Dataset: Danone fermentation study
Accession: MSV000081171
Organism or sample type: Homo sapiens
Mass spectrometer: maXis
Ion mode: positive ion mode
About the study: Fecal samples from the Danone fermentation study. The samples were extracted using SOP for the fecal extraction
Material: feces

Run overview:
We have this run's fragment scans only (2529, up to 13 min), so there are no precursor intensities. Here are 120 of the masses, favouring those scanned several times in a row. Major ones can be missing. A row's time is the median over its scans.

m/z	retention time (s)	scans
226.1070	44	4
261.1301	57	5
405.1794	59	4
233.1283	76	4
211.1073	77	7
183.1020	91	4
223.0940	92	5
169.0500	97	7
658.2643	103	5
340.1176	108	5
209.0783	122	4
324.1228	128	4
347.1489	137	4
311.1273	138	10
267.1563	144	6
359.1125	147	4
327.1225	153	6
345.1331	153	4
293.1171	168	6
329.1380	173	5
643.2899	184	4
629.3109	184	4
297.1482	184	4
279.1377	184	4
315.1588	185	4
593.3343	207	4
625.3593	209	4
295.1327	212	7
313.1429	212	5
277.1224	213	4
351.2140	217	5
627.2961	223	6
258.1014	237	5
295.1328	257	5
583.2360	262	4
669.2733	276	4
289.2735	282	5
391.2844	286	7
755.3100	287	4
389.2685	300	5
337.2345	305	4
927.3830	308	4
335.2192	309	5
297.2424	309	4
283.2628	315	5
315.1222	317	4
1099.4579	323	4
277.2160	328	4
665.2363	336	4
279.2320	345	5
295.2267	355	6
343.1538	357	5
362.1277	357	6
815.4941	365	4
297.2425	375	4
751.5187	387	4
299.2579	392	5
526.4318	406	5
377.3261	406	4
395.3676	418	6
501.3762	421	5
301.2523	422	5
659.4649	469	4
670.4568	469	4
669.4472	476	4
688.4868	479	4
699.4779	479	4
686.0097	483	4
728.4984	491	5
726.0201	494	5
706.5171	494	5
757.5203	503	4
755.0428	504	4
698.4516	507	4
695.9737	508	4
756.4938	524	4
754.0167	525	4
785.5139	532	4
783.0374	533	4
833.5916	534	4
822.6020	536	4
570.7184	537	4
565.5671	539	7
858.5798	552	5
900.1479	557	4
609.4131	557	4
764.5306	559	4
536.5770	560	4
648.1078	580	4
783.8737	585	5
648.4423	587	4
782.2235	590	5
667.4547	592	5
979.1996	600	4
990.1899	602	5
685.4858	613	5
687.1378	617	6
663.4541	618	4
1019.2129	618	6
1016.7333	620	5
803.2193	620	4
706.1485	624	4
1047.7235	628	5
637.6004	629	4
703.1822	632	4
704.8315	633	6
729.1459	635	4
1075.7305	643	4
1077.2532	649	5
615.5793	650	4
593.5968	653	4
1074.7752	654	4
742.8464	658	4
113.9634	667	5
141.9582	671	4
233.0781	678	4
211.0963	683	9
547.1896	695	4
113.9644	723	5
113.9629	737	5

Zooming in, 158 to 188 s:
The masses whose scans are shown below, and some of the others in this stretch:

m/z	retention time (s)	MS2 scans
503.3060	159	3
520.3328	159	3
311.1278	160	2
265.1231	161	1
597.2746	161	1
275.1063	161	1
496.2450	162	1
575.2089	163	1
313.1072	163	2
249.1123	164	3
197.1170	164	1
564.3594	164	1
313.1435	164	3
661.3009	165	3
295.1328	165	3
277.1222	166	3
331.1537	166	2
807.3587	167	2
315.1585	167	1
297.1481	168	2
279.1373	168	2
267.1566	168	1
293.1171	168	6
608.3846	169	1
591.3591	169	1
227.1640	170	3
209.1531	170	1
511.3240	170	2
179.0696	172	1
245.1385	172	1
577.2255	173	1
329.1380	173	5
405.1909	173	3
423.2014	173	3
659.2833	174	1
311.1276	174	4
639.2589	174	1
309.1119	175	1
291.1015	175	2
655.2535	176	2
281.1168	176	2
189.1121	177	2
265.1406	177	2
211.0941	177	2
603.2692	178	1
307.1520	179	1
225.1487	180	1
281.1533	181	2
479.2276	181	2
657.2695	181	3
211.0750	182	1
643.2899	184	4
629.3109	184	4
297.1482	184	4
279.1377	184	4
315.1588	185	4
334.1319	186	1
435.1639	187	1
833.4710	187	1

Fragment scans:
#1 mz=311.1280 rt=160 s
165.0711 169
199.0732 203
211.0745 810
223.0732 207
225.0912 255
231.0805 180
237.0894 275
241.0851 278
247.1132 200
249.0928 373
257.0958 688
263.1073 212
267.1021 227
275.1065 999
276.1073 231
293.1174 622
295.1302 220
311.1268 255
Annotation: Ion C19H19O4+, likely [M+H]+ of C19H18O4; structure open.
Structure candidates for C19H18O4 [M+H]+, most likely first:
  O=C1C=CC(O)Cc2ccc(O)c(c2)-c2cc(ccc2O)CC1, p=0.13
  O=C1C=CCCc2ccc(O)c(c2)-c2cc(ccc2O)CC1O, p=0.06
  not listed, p=0.81
Fragment ions:
  311.1268: precursor
  293.1174: C19H17O3+ loss of H2O
  275.1065: C19H15O2+ loss of 2 H2O
  267.1021: C17H15O3+ loss of C2H4O
  263.1073: C18H15O2+ loss of CH4O2
  257.0958: C19H13O+ loss of 3 H2O
  241.0851: C15H13O3+ loss of C4H6O
  231.0805: C17H11O+
  225.0912: C15H13O2+ loss of C4H6O2
  211.0745: C14H11O2+

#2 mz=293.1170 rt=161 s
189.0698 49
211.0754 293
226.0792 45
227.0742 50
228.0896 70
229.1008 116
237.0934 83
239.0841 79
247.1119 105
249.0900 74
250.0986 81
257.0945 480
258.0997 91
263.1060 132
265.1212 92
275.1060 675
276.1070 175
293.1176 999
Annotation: Composition C19H17O3+; not identified further.
Fragment ions:
  293.1176: precursor
  275.1060: C19H15O2+ loss of H2O
  265.1212: C18H17O2+ loss of CO
  263.1060: C18H15O2+ loss of CH2O
  257.0945: C19H13O+ loss of 2 H2O
  250.0986: C17H14O2+•
  249.0900: C17H13O2+ loss of C2H4O
  247.1119: C18H15O+ loss of CH2O2
  239.0841: C19H11+ loss of 3 H2O
  229.1008: C18H13+ loss of CH2O2 + H2O
  211.0754: C14H11O2+ loss of C5H6O
  189.0698: C15H9+

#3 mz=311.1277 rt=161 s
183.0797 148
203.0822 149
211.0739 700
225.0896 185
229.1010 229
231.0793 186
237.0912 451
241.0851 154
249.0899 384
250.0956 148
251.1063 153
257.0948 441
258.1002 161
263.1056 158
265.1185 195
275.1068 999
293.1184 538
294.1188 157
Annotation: Ion C19H19O4+, likely [M+H]+ of C19H18O4; structure open.
Structure candidates for C19H18O4 [M+H]+, most likely first:
  O=C1C=CC(O)Cc2ccc(O)c(c2)-c2cc(ccc2O)CC1, p=0.13
  O=C1C=CCCc2ccc(O)c(c2)-c2cc(ccc2O)CC1O, p=0.06
  not listed, p=0.81
Fragment ions:
  293.1184: C19H17O3+ loss of H2O
  275.1068: C19H15O2+ loss of 2 H2O
  263.1056: C18H15O2+ loss of CH4O2
  257.0948: C19H13O+ loss of 3 H2O
  251.1063: C17H15O2+ loss of C2H4O2
  249.0899: C17H13O2+ loss of C2H6O2
  241.0851: C15H13O3+ loss of C4H6O
  237.0912: C16H13O2+ loss of C3H6O2
  231.0793: C17H11O+
  229.1010: C18H13+
  225.0896: C15H13O2+ loss of C4H6O2
  183.0797: C13H11O+

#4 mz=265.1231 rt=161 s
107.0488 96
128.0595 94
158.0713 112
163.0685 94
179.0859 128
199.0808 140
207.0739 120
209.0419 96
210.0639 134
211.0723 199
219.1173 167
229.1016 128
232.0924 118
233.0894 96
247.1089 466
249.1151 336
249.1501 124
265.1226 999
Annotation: Precursor loses 2 H2O to 229.1016, CH2O2 to 219.1173.

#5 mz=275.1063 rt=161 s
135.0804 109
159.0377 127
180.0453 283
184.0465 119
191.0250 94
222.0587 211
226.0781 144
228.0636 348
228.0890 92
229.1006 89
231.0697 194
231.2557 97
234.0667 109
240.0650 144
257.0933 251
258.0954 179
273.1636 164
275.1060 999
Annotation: Composition C19H15O2+; not identified further. This ion alone may not settle the call. Some main peaks are unassigned, so the spectrum may be mixed.

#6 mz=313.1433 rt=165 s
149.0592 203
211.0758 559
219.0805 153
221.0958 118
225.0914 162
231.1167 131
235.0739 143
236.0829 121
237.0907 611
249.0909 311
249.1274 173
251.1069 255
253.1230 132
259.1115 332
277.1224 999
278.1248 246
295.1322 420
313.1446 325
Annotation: Composition C19H21O4+; not identified further.
Fragment ions:
  313.1446: precursor
  295.1322: C19H19O3+ loss of H2O
  277.1224: C19H17O2+ loss of 2 H2O
  259.1115: C19H15O+ loss of 3 H2O
  253.1230: C17H17O2+ loss of C2H4O2
  251.1069: C17H15O2+ loss of C2H6O2
  249.1274: C18H17O+ loss of CH2O2 + H2O
  249.0909: C17H13O2+
  237.0907: C16H13O2+ loss of C3H8O2
  236.0829: C16H12O2+•
  235.0739: C16H11O2+
  231.1167: C18H15+
  225.0914: C15H13O2+ loss of C4H8O2
  221.0958: C16H13O+ loss of C3H8O3
  219.0805: C16H11O+
  211.0758: C14H11O2+
  149.0592: C9H9O2+

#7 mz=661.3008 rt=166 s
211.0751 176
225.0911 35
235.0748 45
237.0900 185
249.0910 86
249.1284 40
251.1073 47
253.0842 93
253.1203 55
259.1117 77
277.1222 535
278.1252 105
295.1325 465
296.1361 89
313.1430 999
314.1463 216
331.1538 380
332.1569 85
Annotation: Composition C38H45O10+; not identified further.
Fragment ions:
  331.1538: C19H23O5+
  313.1430: C19H21O4+
  295.1325: C19H19O3+
  277.1222: C19H17O2+
  259.1117: C19H15O+
  253.0842: C16H13O3+
  251.1073: C17H15O2+
  249.0910: C17H13O2+
  237.0900: C16H13O2+
  235.0748: C16H11O2+
  211.0751: C14H11O2+

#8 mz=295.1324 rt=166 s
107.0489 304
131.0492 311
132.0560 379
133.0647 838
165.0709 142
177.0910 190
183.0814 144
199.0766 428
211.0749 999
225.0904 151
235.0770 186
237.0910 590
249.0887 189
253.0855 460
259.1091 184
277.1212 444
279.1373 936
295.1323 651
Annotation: Ion C19H19O3+, likely [M+H]+ of C19H18O3; structure open.
Structure candidates for C19H18O3 [M+H]+, most likely first:
  O=C1C=CCCc2ccc(O)c(c2)-c2cc(ccc2O)CC1, p=0.07
  O=C1C=CCCc2ccc(cc2)Oc2cc(ccc2O)CC1 (in silico), p=0.03
  not listed, p=0.90
Fragment ions:
  295.1323: precursor
  277.1212: C19H17O2+ loss of H2O
  253.0855: C16H13O3+ loss of C3H6
  237.0910: C16H13O2+ loss of C3H6O
  225.0904: C15H13O2+ loss of C4H6O
  211.0749: C14H11O2+ loss of C5H8O
  177.0910: C11H13O2+
  133.0647: C9H9O+
  132.0560: C9H8O+•
  131.0492: C9H7O+
  107.0489: C7H7O+

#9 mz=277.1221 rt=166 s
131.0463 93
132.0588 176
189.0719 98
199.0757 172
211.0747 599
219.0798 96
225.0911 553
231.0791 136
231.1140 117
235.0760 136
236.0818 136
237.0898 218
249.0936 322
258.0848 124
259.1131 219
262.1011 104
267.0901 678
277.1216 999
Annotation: Appears at about the same time as scan 8, and together they fit one molecule, C19H18O3, as [M+H]+ there and [M+H-H2O]+ here. The ion is then C19H17O2+.

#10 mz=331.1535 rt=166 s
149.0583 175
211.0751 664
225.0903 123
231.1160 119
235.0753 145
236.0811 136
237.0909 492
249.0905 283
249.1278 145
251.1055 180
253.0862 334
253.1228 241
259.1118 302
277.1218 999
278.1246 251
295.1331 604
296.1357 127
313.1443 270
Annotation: Composition C19H23O5+; not identified further.
Fragment ions:
  313.1443: C19H21O4+ loss of H2O
  295.1331: C19H19O3+ loss of 2 H2O
  277.1218: C19H17O2+ loss of 3 H2O
  259.1118: C19H15O+
  253.1228: C17H17O2+ loss of C2H6O3
  253.0862: C16H13O3+
  251.1055: C17H15O2+
  249.1278: C18H17O+
  249.0905: C17H13O2+
  237.0909: C16H13O2+
  235.0753: C16H11O2+
  231.1160: C18H15+
  225.0903: C15H13O2+
  211.0751: C14H11O2+

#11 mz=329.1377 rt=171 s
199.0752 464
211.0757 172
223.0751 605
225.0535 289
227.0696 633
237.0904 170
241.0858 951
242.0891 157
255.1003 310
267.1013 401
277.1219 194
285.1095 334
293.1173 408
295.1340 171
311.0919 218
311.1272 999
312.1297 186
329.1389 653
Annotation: Composition C19H21O5+; not identified further.
Fragment ions:
  329.1389: precursor
  311.1272: C19H19O4+ loss of H2O
  293.1173: C19H17O3+ loss of 2 H2O
  267.1013: C17H15O3+ loss of C2H6O2
  255.1003: C16H15O3+ loss of C3H6O2
  241.0858: C15H13O3+ loss of C4H8O2
  237.0904: C16H13O2+ loss of C3H8O3
  227.0696: C14H11O3+
  225.0535: C14H9O3+
  223.0751: C15H11O2+
  211.0757: C14H11O2+
  199.0752: C13H11O2+

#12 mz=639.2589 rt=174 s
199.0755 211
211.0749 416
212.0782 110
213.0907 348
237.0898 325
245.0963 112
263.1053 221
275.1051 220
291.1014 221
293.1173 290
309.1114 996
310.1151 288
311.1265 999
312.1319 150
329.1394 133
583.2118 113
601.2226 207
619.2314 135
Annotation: Ion formula probably C38H39O9+. This ion alone may not settle the call.
Fragment ions:
  329.1394: C19H21O5+
  311.1265: C19H19O4+
  309.1114: C19H17O4+
  293.1173: C19H17O3+
  291.1014: C19H15O3+
  275.1051: C19H15O2+
  263.1053: C18H15O2+
  245.0963: C18H13O+
  237.0898: C16H13O2+
  213.0907: C14H13O2+
  211.0749: C14H11O2+
  199.0755: C13H11O2+

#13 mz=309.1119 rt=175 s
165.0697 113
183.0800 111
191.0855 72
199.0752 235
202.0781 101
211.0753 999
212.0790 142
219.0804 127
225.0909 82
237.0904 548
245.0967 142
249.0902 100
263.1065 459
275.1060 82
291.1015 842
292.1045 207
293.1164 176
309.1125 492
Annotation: Composition C19H17O4+; not identified further.
Fragment ions:
  309.1125: precursor
  291.1015: C19H15O3+ loss of H2O
  263.1065: C18H15O2+ loss of CH2O2
  249.0902: C17H13O2+ loss of C2H4O2
  245.0967: C18H13O+ loss of CH2O2 + H2O
  237.0904: C16H13O2+ loss of C3H4O2
  225.0909: C15H13O2+ loss of C4H4O2
  219.0804: C16H11O+ loss of C3H6O3
  211.0753: C14H11O2+ loss of C5H6O2
  202.0781: C16H10+•
  199.0752: C13H11O2+
  191.0855: C15H11+
  183.0800: C13H11O+
  165.0697: C13H9+

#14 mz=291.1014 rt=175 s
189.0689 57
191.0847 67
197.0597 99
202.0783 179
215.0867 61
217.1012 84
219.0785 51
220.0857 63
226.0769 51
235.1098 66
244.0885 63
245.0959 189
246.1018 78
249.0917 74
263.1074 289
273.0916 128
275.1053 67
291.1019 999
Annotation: Composition C19H15O3+; not identified further.
Fragment ions:
  291.1019: precursor
  273.0916: C19H13O2+ loss of H2O
  263.1074: C18H15O2+ loss of CO
  249.0917: C17H13O2+ loss of C2H2O
  245.0959: C18H13O+ loss of CH2O2
  244.0885: C18H12O+•
  226.0769: C18H10+•
  217.1012: C17H13+ loss of C2H2O3
  202.0783: C16H10+•
  197.0597: C13H9O2+ loss of C6H6O
  191.0847: C15H11+
  189.0689: C15H9+

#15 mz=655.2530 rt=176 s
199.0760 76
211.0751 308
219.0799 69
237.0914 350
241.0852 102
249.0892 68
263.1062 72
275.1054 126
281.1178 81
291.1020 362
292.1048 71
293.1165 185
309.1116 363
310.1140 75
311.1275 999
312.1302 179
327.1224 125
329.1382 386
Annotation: Ion formula probably C38H39O10+.
Fragment ions:
  329.1382: C19H21O5+
  327.1224: C19H19O5+
  311.1275: C19H19O4+
  309.1116: C19H17O4+
  293.1165: C19H17O3+
  291.1020: C19H15O3+
  281.1178: C18H17O3+
  275.1054: C19H15O2+
  263.1062: C18H15O2+
  241.0852: C15H13O3+
  237.0914: C16H13O2+
  219.0799: C16H11O+
  211.0751: C14H11O2+
  199.0760: C13H11O2+

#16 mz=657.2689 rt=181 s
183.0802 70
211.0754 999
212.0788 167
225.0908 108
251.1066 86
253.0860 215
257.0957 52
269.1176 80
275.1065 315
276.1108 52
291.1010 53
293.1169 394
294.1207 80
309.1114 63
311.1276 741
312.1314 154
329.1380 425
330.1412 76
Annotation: Composition C38H41O10+; not identified further.
Fragment ions:
  329.1380: C19H21O5+
  311.1276: C19H19O4+
  309.1114: C19H17O4+
  293.1169: C19H17O3+
  291.1010: C19H15O3+
  275.1065: C19H15O2+
  269.1176: C17H17O3+
  257.0957: C19H13O+
  253.0860: C16H13O3+
  251.1066: C17H15O2+
  225.0908: C15H13O2+
  211.0754: C14H11O2+
  183.0802: C13H11O+

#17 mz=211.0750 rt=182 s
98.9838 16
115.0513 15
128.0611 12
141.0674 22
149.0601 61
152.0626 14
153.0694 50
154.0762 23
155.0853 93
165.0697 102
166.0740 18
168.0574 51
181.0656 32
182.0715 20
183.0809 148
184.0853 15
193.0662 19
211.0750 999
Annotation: Composition C14H11O2+; not identified further.
Fragment ions:
  211.0750: precursor
  183.0809: C13H11O+ loss of CO
  182.0715: C13H10O+•
  168.0574: C12H8O+•
  165.0697: C13H9+ loss of CH2O2
  155.0853: C12H11+ loss of C2O2
  153.0694: C12H9+ loss of C2H2O2

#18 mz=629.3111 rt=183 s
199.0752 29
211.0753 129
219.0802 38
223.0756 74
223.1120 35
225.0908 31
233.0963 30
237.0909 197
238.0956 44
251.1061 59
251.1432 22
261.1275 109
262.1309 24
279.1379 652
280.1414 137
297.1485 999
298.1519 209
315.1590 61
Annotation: Composition C38H45O8+; not identified further.
Fragment ions:
  315.1590: C19H23O4+
  297.1485: C19H21O3+
  279.1379: C19H19O2+
  261.1275: C19H17O+
  251.1061: C17H15O2+
  237.0909: C16H13O2+
  223.0756: C15H11O2+
  211.0753: C14H11O2+

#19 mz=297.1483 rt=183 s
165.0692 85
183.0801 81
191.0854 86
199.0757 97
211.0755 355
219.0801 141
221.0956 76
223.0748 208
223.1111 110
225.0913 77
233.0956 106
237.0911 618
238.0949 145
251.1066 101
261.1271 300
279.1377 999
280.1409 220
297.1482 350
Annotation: Composition C19H21O3+; not identified further.
Fragment ions:
  297.1482: precursor
  279.1377: C19H19O2+ loss of H2O
  261.1271: C19H17O+ loss of 2 H2O
  251.1066: C17H15O2+ loss of C2H6O
  237.0911: C16H13O2+ loss of C3H8O
  233.0956: C17H13O+
  225.0913: C15H13O2+ loss of C4H8O
  223.1111: C16H15O+ loss of C3H6O2
  223.0748: C15H11O2+ loss of C4H10O
  221.0956: C16H13O+ loss of C3H8O2
  219.0801: C16H11O+
  211.0755: C14H11O2+ loss of C5H10O
  199.0757: C13H11O2+ loss of C6H10O
  191.0854: C15H11+
  183.0801: C13H11O+
  165.0692: C13H9+

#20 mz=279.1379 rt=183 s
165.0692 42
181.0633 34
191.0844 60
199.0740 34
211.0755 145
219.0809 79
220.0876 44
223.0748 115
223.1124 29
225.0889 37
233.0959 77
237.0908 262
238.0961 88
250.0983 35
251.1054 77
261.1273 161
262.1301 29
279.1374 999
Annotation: Composition C19H19O2+; not identified further.
Fragment ions:
  279.1374: precursor
  261.1273: C19H17O+ loss of H2O
  251.1054: C17H15O2+ loss of C2H4
  250.0983: C17H14O2+•
  237.0908: C16H13O2+ loss of C3H6
  233.0959: C17H13O+ loss of C2H6O
  223.1124: C16H15O+ loss of C3H4O
  223.0748: C15H11O2+ loss of C4H8
  220.0876: C16H12O+•
  219.0809: C16H11O+ loss of C3H8O
  211.0755: C14H11O2+ loss of C5H8
  191.0844: C15H11+ loss of C4H8O2
  165.0692: C13H9+

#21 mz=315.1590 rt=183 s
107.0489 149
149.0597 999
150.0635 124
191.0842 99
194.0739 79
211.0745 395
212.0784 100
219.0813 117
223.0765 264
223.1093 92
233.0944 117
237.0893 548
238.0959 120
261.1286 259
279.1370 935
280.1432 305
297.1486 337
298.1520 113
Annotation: Composition C19H23O4+; not identified further. This ion alone may not settle the call.
Fragment ions:
  297.1486: C19H21O3+ loss of H2O
  279.1370: C19H19O2+ loss of 2 H2O
  219.0813: C16H11O+
  211.0745: C14H11O2+
  149.0597: C9H9O2+
  107.0489: C7H7O+

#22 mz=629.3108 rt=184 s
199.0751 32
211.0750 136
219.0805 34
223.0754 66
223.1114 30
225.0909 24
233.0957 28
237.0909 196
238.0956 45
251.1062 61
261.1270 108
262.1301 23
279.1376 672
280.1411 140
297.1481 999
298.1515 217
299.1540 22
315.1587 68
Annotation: Composition C38H45O8+; not identified further.
Fragment ions:
  315.1587: C19H23O4+
  297.1481: C19H21O3+
  279.1376: C19H19O2+
  261.1270: C19H17O+
  251.1062: C17H15O2+
  237.0909: C16H13O2+
  223.0754: C15H11O2+
  211.0750: C14H11O2+

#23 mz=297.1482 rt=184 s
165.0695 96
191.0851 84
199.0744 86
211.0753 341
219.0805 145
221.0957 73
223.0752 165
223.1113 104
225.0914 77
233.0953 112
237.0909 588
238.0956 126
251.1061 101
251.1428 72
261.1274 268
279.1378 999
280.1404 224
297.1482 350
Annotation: Composition C19H21O3+; not identified further.
Fragment ions:
  297.1482: precursor
  279.1378: C19H19O2+ loss of H2O
  261.1274: C19H17O+ loss of 2 H2O
  251.1428: C18H19O+ loss of CH2O2
  251.1061: C17H15O2+ loss of C2H6O
  237.0909: C16H13O2+ loss of C3H8O
  233.0953: C17H13O+
  225.0914: C15H13O2+ loss of C4H8O
  223.1113: C16H15O+ loss of C3H6O2
  223.0752: C15H11O2+ loss of C4H10O
  221.0957: C16H13O+ loss of C3H8O2
  219.0805: C16H11O+
  211.0753: C14H11O2+ loss of C5H10O
  199.0744: C13H11O2+ loss of C6H10O
  191.0851: C15H11+
  165.0695: C13H9+

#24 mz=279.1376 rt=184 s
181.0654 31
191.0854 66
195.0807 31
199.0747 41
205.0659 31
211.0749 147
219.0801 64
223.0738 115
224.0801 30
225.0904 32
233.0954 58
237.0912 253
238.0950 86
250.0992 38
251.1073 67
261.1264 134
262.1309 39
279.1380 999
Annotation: Composition C19H19O2+; not identified further.
Fragment ions:
  279.1380: precursor
  261.1264: C19H17O+ loss of H2O
  251.1073: C17H15O2+ loss of C2H4
  250.0992: C17H14O2+•
  237.0912: C16H13O2+ loss of C3H6
  233.0954: C17H13O+ loss of C2H6O
  225.0904: C15H13O2+ loss of C4H6
  219.0801: C16H11O+ loss of C3H8O
  211.0749: C14H11O2+ loss of C5H8
  199.0747: C13H11O2+ loss of C6H8
  195.0807: C14H11O+ loss of C5H8O
  191.0854: C15H11+ loss of C4H8O2
  181.0654: C13H9O+ loss of C6H10O

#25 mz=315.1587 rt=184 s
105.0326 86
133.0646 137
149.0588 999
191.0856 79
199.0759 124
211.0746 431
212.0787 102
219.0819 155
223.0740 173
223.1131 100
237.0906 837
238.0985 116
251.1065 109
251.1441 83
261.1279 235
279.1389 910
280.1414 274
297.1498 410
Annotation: Composition C19H23O4+; not identified further.
Fragment ions:
  297.1498: C19H21O3+ loss of H2O
  279.1389: C19H19O2+ loss of 2 H2O
  261.1279: C19H17O+ loss of 3 H2O
  251.1065: C17H15O2+
  238.0985: C16H14O2+•
  237.0906: C16H13O2+
  211.0746: C14H11O2+
  199.0759: C13H11O2+
  149.0588: C9H9O2+
  133.0646: C9H9O+
  105.0326: C7H5O+

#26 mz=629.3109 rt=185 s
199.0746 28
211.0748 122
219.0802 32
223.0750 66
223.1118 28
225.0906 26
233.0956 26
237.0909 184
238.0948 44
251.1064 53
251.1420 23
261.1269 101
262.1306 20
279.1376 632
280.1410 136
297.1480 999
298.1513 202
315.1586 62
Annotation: Composition C38H45O8+; not identified further.
Fragment ions:
  315.1586: C19H23O4+
  297.1480: C19H21O3+
  279.1376: C19H19O2+
  261.1269: C19H17O+
  251.1064: C17H15O2+
  237.0909: C16H13O2+
  223.0750: C15H11O2+
  211.0748: C14H11O2+

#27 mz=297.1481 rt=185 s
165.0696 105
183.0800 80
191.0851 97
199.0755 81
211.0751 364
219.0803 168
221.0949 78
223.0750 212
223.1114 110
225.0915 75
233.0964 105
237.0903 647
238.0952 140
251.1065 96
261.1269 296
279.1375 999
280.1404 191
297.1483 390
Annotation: Composition C19H21O3+; not identified further.
Fragment ions:
  297.1483: precursor
  279.1375: C19H19O2+ loss of H2O
  261.1269: C19H17O+ loss of 2 H2O
  251.1065: C17H15O2+ loss of C2H6O
  237.0903: C16H13O2+ loss of C3H8O
  233.0964: C17H13O+
  225.0915: C15H13O2+ loss of C4H8O
  223.1114: C16H15O+ loss of C3H6O2
  223.0750: C15H11O2+ loss of C4H10O
  221.0949: C16H13O+ loss of C3H8O2
  219.0803: C16H11O+
  211.0751: C14H11O2+ loss of C5H10O
  199.0755: C13H11O2+ loss of C6H10O
  191.0851: C15H11+
  183.0800: C13H11O+
  165.0696: C13H9+

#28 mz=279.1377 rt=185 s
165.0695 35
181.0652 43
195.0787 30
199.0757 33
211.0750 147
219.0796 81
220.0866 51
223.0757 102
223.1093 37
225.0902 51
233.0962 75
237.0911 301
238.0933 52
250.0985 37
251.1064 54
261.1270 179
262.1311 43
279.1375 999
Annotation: Composition C19H19O2+; not identified further.
Fragment ions:
  279.1375: precursor
  261.1270: C19H17O+ loss of H2O
  251.1064: C17H15O2+ loss of C2H4
  250.0985: C17H14O2+•
  237.0911: C16H13O2+ loss of C3H6
  233.0962: C17H13O+ loss of C2H6O
  225.0902: C15H13O2+ loss of C4H6
  223.0757: C15H11O2+ loss of C4H8
  219.0796: C16H11O+ loss of C3H8O
  211.0750: C14H11O2+ loss of C5H8
  199.0757: C13H11O2+ loss of C6H8
  181.0652: C13H9O+ loss of C6H10O
  165.0695: C13H9+

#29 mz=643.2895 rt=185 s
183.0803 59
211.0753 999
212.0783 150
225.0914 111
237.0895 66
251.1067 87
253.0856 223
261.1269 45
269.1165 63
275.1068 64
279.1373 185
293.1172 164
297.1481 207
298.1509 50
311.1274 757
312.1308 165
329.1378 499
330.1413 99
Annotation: Formula candidates: C30H47N2O11S+ 0.09.

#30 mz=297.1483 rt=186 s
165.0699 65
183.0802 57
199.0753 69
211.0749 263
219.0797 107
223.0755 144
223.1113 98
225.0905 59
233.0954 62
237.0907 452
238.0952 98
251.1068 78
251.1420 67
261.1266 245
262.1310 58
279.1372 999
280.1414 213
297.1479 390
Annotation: Composition C19H21O3+; not identified further.
Fragment ions:
  297.1479: precursor
  279.1372: C19H19O2+ loss of H2O
  261.1266: C19H17O+ loss of 2 H2O
  251.1420: C18H19O+ loss of CH2O2
  251.1068: C17H15O2+ loss of C2H6O
  237.0907: C16H13O2+ loss of C3H8O
  233.0954: C17H13O+
  225.0905: C15H13O2+ loss of C4H8O
  223.1113: C16H15O+ loss of C3H6O2
  223.0755: C15H11O2+ loss of C4H10O
  219.0797: C16H11O+
  211.0749: C14H11O2+ loss of C5H10O
  199.0753: C13H11O2+ loss of C6H10O
  183.0802: C13H11O+
  165.0699: C13H9+

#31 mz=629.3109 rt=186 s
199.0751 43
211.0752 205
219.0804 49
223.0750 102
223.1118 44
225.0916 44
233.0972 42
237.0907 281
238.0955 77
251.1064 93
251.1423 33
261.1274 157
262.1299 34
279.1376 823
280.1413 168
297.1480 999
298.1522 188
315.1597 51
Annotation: Composition C38H45O8+; not identified further.
Fragment ions:
  315.1597: C19H23O4+
  297.1480: C19H21O3+
  279.1376: C19H19O2+
  261.1274: C19H17O+
  251.1064: C17H15O2+
  237.0907: C16H13O2+
  225.0916: C15H13O2+
  223.1118: C16H15O+
  223.0750: C15H11O2+
  219.0804: C16H11O+
  211.0752: C14H11O2+
  199.0751: C13H11O2+

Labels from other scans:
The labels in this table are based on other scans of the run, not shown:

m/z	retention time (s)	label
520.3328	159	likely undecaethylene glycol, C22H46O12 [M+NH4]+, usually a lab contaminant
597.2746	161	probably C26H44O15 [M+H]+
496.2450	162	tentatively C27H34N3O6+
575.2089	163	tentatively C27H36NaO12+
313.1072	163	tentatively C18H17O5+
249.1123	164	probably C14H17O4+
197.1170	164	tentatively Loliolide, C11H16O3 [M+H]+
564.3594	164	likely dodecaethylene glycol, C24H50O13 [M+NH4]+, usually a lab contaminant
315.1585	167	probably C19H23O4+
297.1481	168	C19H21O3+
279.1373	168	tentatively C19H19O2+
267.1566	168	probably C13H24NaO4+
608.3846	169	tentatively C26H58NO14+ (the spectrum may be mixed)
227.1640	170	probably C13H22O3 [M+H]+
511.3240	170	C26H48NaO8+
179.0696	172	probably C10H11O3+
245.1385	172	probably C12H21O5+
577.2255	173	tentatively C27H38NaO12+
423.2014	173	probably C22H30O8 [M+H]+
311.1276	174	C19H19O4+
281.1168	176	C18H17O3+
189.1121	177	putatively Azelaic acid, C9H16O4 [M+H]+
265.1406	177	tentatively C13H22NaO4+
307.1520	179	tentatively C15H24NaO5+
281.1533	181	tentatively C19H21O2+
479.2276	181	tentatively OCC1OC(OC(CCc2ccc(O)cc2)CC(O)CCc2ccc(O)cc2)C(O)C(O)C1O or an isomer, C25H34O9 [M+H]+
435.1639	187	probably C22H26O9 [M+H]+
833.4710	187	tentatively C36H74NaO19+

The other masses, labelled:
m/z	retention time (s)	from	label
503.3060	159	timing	probably [M+H]+ of the molecule that gives 520.3328 (likely undecaethylene glycol), usually a lab contaminant
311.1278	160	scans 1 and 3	probably C19H18O4 [M+H]+
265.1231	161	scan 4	unknown
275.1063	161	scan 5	probably C19H15O2+ (the spectrum may be mixed)
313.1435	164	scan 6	C19H21O4+
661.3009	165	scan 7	C38H45O10+
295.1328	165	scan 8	probably C19H18O3 [M+H]+
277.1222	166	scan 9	tentatively C19H17O2+
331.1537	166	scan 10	C19H23O5+
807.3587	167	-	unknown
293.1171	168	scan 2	C19H17O3+
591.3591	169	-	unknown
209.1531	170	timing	probably [M+H-H2O]+ of the molecule that gives 227.1640 (C13H22O3)
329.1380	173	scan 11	C19H21O5+
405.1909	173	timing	probably [M+H-H2O]+ of the molecule that gives 423.2014 (C22H30O8)
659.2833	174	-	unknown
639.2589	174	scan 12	tentatively C38H39O9+
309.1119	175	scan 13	C19H17O4+
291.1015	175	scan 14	C19H15O3+
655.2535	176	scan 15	tentatively C38H39O10+
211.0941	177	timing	probably [M+Na]+ of the molecule that gives 189.1121 (putatively Azelaic acid)
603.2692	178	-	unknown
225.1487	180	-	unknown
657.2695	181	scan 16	C38H41O10+
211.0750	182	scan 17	C14H11O2+
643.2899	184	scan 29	unknown
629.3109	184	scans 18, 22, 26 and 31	C38H45O8+
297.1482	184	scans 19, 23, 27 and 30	C19H21O3+
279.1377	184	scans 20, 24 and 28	C19H19O2+
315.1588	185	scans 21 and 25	probably C19H23O4+
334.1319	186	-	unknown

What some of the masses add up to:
- At 159 s, 2 masses probably come from one molecule, likely undecaethylene glycol (C22H46O12), usually a lab contaminant: 520.3328 [M+NH4]+ and 503.3060 [M+H]+.
- At 170 s, 2 masses probably come from one molecule, C13H22O3: 227.1640 [M+H]+ and 209.1531 [M+H-H2O]+.
- At 173 s, 2 masses probably come from one molecule, C22H30O8: 423.2014 [M+H]+ and 405.1909 [M+H-H2O]+.
- At 177 s, 2 masses probably come from one molecule, putatively Azelaic acid (C9H16O4): 189.1121 [M+H]+ and 211.0941 [M+Na]+.